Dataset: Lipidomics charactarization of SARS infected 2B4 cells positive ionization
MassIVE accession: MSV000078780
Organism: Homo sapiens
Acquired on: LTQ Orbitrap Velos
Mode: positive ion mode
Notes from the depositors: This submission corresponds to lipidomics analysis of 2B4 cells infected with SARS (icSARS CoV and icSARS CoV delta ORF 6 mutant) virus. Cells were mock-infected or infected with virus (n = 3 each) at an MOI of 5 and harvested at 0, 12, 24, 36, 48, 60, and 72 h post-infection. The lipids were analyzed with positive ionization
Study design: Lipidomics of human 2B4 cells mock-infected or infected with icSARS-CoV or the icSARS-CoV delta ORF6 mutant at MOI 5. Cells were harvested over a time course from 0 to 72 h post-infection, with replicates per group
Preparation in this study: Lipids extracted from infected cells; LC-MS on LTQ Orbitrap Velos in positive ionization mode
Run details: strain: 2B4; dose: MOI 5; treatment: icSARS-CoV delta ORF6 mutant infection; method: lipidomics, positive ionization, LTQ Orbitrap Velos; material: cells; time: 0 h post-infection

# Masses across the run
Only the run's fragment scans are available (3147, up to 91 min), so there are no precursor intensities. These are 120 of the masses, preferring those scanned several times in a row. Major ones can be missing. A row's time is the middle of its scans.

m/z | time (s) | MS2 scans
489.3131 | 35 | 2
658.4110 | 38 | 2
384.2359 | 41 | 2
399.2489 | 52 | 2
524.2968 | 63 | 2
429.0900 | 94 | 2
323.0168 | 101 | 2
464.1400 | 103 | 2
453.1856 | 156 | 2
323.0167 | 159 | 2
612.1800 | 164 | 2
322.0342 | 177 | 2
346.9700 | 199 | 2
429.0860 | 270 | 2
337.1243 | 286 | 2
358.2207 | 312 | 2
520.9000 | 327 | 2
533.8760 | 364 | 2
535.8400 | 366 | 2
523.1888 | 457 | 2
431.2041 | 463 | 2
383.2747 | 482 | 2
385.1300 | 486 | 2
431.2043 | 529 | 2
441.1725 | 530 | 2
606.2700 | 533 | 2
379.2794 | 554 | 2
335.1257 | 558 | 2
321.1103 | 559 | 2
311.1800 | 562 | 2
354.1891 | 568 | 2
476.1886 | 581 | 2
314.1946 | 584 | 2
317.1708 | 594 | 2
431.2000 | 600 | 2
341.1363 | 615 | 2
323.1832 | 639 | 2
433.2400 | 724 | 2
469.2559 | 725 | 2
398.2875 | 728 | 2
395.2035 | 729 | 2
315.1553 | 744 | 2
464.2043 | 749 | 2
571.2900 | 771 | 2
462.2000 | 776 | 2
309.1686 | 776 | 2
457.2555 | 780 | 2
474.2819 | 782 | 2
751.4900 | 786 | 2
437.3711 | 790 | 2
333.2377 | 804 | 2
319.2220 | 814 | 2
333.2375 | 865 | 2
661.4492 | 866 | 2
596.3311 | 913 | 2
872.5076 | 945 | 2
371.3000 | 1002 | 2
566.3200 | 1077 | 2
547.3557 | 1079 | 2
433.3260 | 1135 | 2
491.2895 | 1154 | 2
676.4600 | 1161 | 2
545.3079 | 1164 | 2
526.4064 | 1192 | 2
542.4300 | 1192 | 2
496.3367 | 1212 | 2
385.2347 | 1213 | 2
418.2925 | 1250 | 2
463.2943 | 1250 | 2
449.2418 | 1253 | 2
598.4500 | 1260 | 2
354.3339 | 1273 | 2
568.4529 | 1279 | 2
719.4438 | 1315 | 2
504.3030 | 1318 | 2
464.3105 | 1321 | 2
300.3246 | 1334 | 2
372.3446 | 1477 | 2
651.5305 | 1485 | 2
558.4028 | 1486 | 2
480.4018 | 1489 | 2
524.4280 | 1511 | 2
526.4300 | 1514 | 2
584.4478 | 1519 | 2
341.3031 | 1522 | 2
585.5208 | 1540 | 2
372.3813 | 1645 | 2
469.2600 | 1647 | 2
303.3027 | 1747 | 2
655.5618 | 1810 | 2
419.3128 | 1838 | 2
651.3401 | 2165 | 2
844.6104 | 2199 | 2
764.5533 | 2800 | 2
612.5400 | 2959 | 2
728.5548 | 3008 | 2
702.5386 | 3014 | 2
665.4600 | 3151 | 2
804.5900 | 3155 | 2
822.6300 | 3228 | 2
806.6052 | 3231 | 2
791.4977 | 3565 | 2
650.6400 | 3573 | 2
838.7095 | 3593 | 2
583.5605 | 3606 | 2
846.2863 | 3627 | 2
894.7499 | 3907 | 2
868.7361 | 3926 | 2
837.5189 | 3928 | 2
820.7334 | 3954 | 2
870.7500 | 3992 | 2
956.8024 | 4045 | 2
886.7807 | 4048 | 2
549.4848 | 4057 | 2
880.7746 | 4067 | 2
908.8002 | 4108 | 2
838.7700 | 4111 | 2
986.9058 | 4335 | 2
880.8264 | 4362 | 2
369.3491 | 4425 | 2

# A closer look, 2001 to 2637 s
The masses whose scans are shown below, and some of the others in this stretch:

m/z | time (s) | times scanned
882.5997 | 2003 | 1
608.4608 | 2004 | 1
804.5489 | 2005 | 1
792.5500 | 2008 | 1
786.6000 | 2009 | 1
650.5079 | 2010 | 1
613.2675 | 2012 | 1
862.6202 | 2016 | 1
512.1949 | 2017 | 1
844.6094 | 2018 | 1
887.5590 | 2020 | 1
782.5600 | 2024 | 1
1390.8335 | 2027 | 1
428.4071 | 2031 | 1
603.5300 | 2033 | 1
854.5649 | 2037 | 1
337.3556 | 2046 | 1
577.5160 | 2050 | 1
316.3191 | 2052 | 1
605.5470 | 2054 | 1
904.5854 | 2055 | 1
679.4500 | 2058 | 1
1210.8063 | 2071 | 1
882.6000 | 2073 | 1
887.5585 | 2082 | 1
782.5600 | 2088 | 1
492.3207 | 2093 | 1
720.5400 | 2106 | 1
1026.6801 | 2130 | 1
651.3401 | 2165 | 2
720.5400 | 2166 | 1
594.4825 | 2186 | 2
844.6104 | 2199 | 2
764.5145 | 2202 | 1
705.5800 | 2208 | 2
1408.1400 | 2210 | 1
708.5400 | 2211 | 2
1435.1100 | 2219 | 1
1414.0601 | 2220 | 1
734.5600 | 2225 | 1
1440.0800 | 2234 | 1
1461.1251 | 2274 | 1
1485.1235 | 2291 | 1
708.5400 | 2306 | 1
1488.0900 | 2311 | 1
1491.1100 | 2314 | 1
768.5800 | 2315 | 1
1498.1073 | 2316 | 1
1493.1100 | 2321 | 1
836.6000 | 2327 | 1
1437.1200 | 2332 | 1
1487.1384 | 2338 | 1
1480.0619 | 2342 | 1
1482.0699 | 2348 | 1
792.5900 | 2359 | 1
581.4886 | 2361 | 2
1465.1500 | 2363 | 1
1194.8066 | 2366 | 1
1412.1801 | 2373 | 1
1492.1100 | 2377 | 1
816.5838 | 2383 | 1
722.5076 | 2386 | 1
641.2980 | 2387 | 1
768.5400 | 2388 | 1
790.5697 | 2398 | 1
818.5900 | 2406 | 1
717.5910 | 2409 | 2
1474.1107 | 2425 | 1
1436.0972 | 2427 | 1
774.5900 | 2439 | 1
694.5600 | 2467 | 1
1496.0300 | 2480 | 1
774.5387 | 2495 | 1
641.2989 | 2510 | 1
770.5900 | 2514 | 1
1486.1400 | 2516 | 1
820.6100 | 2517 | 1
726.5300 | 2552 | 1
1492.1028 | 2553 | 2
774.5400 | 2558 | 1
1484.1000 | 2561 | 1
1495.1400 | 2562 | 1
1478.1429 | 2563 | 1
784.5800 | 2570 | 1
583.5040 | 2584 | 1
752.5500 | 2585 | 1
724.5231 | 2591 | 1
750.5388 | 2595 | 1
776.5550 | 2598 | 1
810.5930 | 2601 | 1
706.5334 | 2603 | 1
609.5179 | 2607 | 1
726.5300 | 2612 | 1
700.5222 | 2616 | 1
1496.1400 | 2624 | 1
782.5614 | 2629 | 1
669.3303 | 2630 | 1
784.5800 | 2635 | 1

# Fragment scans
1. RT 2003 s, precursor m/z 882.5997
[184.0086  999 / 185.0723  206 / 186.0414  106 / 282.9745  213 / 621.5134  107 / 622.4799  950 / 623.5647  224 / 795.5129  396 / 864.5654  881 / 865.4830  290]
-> Ion formula probably C45H89NO13P+. Likely class: Glycerophospholipids. Another ion of the same compound would help confirm this.
Peak formulas, by exact mass: 184.0086: C3H6NO8+ | 622.4799: C33H69NO7P+ | 864.5654: C45H85O13P+•

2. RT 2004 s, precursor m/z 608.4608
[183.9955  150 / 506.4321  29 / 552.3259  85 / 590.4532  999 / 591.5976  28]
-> Tentatively the lipid LPC 24:0 (C32H66NO7P, [M+H]+).
Peak formulas, by exact mass: 590.4532: C32H65NO6P+ (loss of H2O)

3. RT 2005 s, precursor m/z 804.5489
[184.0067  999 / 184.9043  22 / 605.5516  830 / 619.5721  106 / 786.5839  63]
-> Ion C46H79NO8P+, likely [M+H]+ of C46H78NO8P; structure open. This scan alone may not settle the call.
Peak formulas, by exact mass: 605.5516: C42H71NO+•

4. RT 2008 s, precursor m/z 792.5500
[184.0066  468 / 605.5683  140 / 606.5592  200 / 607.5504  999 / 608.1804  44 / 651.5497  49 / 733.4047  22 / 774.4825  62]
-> Ion formula probably C45H79NO8P+.
Peak formulas, by exact mass: 606.5592: C42H72NO+

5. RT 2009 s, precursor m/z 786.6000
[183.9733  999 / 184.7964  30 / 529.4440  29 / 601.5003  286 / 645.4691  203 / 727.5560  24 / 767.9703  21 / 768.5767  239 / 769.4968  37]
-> Ion formula probably C44H85NO8P+. This scan alone may not settle the call. Some main peaks are unassigned, so the spectrum may be mixed.

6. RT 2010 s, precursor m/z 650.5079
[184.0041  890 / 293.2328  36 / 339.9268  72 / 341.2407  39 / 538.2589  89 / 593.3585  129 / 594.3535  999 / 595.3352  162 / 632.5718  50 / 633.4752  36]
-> Reads as inorganic or metal-containing ion. This scan alone may not settle the call.

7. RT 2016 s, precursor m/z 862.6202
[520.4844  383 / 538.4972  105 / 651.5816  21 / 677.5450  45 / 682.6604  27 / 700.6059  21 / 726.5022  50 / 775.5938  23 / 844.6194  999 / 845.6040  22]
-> Ion formula probably C46H88NO13+. This scan alone may not settle the call.

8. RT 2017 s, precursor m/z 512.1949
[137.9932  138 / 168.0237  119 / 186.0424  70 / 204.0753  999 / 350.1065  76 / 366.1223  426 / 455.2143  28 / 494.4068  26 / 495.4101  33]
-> Composition C20H34NO14+; not identified further. This scan alone may not settle the call. Some main peaks are unassigned, so the spectrum may be mixed.

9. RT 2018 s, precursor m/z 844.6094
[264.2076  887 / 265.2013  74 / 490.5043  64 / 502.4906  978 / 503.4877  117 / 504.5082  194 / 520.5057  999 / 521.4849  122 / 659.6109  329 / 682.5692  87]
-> Ion formula probably C46H86NO12+.
Peak formulas, by exact mass: 264.2076: C17H28O2+• | 520.5057: C34H66NO2+

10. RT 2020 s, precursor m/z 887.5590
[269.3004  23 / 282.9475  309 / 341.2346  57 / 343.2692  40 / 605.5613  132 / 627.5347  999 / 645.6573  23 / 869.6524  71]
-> Ion formula probably C47H84O13P+.
Peak formulas, by exact mass: 282.9475: C6H4O11P+ | 627.5347: C41H71O4+

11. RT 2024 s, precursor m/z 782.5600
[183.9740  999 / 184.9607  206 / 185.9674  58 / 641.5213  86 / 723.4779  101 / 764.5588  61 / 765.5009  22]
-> Ion formula probably C42H82NNaO8P+. Another ion of the same compound would help confirm this.
Peak formulas, by exact mass: 184.9607: C4H3NaO5P+

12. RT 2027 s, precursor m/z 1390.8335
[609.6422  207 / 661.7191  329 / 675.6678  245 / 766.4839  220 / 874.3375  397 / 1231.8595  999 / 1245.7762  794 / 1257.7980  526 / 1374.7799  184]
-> Ion formula probably C66H124N3O27+. Another ion of the same compound would help confirm this.

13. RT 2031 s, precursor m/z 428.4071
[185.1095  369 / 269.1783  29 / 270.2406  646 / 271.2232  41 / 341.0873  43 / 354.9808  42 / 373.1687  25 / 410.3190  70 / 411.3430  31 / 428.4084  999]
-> Ion formula probably C26H54NO3+. This scan alone may not settle the call.
Peak formulas, by exact mass: 270.2406: C16H32NO2+ | 428.4084: C26H54NO3+ precursor

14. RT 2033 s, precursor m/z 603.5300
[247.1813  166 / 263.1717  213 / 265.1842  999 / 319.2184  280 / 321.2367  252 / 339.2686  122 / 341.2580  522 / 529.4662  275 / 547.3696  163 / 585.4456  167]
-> Composition C39H71O4+; not identified further. This scan alone may not settle the call.

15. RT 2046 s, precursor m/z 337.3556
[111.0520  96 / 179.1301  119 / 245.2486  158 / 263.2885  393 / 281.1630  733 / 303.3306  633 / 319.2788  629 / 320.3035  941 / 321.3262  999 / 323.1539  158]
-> Ion formula probably C22H45N2+. Some main peaks are unassigned, so the spectrum may be mixed.

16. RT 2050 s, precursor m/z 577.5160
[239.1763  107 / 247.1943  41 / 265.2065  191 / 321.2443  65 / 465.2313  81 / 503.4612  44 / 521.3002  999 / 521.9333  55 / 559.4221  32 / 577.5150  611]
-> Ion formula probably C37H69O4+. This scan alone may not settle the call. Some main peaks are unassigned, so the spectrum may be mixed.

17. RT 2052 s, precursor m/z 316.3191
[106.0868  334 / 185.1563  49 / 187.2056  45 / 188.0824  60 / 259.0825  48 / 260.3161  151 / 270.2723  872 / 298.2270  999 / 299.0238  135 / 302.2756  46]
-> Ion formula probably C19H42NO2+.

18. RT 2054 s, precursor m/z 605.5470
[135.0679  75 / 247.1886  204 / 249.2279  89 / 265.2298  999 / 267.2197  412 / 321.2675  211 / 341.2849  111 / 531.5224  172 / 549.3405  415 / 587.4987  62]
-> Composition C39H73O4+; not identified further. This scan alone may not settle the call.

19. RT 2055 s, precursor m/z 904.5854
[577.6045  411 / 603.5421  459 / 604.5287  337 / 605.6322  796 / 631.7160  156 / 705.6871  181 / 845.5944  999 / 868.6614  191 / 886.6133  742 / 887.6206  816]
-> Ion formula probably C47H87NO13P+.

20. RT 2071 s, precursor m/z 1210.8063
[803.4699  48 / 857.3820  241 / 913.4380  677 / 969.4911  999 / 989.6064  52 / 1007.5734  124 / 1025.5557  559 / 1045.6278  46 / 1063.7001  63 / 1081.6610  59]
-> Ion formula probably C61H109N11NaO12+. This scan alone may not settle the call. Some main peaks are unassigned, so the spectrum may be mixed.

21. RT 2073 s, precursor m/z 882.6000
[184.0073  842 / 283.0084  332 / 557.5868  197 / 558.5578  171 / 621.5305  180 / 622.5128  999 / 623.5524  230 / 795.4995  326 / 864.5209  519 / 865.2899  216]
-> Ion formula probably C52H85NO8P+. This scan alone may not settle the call.

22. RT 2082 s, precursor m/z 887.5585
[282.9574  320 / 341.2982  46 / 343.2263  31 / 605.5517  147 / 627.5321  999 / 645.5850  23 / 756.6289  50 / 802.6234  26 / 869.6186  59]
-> Lipid PI 38:4 (C47H83O13P, [M+H]+); chains and positions are not fixed.
Peak formulas, by exact mass: 627.5321: C41H71O4+

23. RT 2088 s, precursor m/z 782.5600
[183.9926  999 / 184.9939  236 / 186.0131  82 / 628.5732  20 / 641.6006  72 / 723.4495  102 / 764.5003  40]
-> Ion formula probably C42H82NNaO8P+. Another ion of the same compound would help confirm this.

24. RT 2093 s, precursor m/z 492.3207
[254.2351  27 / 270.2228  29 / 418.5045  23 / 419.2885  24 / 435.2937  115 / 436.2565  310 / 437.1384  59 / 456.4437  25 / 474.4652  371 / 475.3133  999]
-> Ion formula probably C28H47NO4P+. Another ion of the same compound would help confirm this. Some main peaks are unassigned, so the spectrum may be mixed.

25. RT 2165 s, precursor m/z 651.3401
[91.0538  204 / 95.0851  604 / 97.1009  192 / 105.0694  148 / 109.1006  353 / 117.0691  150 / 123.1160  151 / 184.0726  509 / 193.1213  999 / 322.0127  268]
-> Low-mass fragments fit 123.1160 C9H15+, 117.0691 C9H9+, 109.1006 C8H13+, 105.0694 C8H9+, 97.1009 C7H13+, 95.0851 C7H11+, 91.0538 C7H7+. Possible markers: 91.0538 (benzyl or tropylium).

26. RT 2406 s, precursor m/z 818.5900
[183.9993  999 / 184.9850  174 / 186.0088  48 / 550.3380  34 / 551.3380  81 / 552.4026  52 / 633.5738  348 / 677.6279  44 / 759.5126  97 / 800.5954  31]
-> Lipid: PS 38:1 (C44H84NO10P, [M+H]+). Sum composition; the individual chains are not resolved.
Peak formulas, by exact mass: 183.9993: C3H7NO6P+ | 759.5126: C41H76O10P+ (loss of C3H9N)

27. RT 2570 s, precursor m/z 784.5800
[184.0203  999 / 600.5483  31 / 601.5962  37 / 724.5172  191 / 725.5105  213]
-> Ion formula probably C44H83NO8P+.

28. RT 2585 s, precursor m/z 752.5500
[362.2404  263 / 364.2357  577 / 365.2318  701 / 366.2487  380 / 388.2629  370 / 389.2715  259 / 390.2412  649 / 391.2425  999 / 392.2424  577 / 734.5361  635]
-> Not annotated.

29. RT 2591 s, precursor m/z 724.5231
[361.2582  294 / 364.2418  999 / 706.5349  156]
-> Composition C41H75NO7P+; not identified further. This scan alone may not settle the call.

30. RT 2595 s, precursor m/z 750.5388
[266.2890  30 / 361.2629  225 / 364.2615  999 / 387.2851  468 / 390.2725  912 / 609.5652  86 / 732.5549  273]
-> Composition C43H77NO7P+; not identified further. Some main peaks are unassigned, so the spectrum may be mixed.

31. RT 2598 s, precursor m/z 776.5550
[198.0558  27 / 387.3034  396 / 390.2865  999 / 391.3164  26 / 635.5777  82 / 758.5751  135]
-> Composition C45H79NO7P+; not identified further. This scan alone may not settle the call.
Peak formulas, by exact mass: 387.3034: C29H39+

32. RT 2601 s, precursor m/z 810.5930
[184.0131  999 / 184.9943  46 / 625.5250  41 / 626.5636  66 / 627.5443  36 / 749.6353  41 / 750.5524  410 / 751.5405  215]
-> Ion formula probably C46H85NO8P+. This scan alone may not settle the call.
Peak formulas, by exact mass: 750.5524: C44H79O7P+•

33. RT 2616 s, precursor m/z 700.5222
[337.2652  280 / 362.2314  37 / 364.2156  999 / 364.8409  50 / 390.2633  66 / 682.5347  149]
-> Ion formula probably C39H75NO7P+. This scan alone may not settle the call.

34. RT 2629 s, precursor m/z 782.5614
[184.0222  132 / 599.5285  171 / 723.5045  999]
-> Composition C42H82NNaO8P+; not identified further. This scan alone may not settle the call. Some main peaks are unassigned, so the spectrum may be mixed.

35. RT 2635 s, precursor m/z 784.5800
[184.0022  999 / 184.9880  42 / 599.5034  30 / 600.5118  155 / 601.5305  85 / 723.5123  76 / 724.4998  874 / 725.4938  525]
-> Tentatively the lipid PC 36:3 (C44H82NO8P, [M+H]+). This scan alone may not settle the call.
Peak formulas, by exact mass: 600.5118: C42H66NO+ | 724.4998: C41H73O8P+•

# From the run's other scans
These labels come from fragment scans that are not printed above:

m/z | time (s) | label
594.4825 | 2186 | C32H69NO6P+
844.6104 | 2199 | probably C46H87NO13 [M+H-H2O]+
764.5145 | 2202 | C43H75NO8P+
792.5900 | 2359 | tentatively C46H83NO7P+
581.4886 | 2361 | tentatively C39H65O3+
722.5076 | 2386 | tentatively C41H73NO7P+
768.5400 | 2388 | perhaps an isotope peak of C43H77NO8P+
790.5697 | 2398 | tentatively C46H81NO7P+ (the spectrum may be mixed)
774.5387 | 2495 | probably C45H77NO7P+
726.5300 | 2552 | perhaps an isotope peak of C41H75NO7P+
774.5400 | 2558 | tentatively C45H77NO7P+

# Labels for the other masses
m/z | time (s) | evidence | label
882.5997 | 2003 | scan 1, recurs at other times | tentatively C45H89NO13P+ (perhaps background, or a peak's tail)
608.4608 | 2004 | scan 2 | tentatively LPC 24:0, C32H66NO7P [M+H]+
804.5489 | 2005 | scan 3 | probably C46H78NO8P [M+H]+
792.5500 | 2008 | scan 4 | tentatively C45H79NO8P+
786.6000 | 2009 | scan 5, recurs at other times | tentatively C44H85NO8P+ (the spectrum may be mixed) (perhaps background, or a peak's tail)
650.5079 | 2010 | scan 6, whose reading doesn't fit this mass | unassigned
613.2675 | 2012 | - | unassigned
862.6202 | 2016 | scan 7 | tentatively C46H88NO13+
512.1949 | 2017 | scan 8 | probably C20H34NO14+ (the spectrum may be mixed)
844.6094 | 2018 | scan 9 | tentatively C46H86NO12+
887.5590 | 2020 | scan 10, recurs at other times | tentatively C47H84O13P+ (perhaps background, or a peak's tail)
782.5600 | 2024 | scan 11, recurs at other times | tentatively C42H82NNaO8P+ (perhaps background, or a peak's tail)
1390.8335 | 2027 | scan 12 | tentatively C66H124N3O27+
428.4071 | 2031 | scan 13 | tentatively C26H54NO3+
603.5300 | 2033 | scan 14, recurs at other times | probably C39H71O4+ (perhaps background, or a peak's tail)
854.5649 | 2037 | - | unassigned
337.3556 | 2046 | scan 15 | tentatively C22H45N2+ (the spectrum may be mixed)
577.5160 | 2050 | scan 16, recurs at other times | tentatively C37H69O4+ (the spectrum may be mixed) (perhaps background, or a peak's tail)
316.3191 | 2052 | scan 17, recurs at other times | tentatively C19H42NO2+ (perhaps background, or a peak's tail)
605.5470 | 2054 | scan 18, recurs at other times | probably C39H73O4+ (perhaps background, or a peak's tail)
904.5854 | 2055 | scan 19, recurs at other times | tentatively C47H87NO13P+ (perhaps background, or a peak's tail)
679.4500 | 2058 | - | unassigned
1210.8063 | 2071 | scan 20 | tentatively C61H109N11NaO12+ (the spectrum may be mixed)
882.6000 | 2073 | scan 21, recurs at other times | tentatively C52H85NO8P+ (perhaps background, or a peak's tail)
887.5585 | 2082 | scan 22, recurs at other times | PI 38:4, C47H83O13P [M+H]+ (perhaps background, or a peak's tail)
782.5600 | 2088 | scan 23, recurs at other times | tentatively C42H82NNaO8P+ (perhaps background, or a peak's tail)
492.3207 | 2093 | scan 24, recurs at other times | tentatively C28H47NO4P+ (the spectrum may be mixed) (perhaps background, or a peak's tail)
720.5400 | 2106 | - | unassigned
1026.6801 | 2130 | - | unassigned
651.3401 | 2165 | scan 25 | unassigned
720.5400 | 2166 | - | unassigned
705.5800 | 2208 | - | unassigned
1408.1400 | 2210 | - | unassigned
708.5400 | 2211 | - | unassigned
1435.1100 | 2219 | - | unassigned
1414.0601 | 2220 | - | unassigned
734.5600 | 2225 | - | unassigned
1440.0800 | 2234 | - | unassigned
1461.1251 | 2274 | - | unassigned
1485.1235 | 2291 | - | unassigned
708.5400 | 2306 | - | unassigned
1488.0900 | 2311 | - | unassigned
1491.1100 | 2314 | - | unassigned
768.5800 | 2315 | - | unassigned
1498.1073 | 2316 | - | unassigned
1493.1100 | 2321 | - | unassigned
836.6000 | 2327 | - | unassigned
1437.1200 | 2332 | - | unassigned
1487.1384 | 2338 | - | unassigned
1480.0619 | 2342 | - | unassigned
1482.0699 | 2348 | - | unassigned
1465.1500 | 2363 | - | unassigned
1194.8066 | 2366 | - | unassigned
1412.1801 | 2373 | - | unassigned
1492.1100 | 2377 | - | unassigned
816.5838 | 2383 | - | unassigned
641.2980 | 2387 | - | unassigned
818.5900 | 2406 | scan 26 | PS 38:1, C44H84NO10P [M+H]+
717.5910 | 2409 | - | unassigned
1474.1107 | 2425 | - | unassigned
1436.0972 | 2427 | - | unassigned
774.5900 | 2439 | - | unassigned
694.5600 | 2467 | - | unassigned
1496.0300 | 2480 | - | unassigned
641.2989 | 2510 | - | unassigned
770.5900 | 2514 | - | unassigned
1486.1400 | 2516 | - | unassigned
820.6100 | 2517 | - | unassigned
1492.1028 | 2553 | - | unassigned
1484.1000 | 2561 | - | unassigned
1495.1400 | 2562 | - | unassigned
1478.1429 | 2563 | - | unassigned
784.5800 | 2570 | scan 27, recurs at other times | tentatively C44H83NO8P+ (perhaps background, or a peak's tail)
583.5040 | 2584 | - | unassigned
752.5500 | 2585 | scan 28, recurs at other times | unassigned (perhaps background, or a peak's tail)
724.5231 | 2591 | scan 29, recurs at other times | probably C41H75NO7P+ (perhaps background, or a peak's tail)
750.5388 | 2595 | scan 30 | probably C43H77NO7P+ (the spectrum may be mixed)
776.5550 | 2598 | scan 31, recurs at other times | probably C45H79NO7P+ (perhaps background, or a peak's tail)
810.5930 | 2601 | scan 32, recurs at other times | tentatively C46H85NO8P+ (perhaps background, or a peak's tail)
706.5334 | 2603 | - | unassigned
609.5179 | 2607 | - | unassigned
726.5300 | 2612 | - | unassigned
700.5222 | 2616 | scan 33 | tentatively C39H75NO7P+
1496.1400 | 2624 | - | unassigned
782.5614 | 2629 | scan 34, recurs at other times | probably C42H82NNaO8P+ (the spectrum may be mixed) (perhaps background, or a peak's tail)
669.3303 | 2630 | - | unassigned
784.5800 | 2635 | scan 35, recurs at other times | tentatively PC 36:3, C44H82NO8P [M+H]+ (perhaps background, or a peak's tail)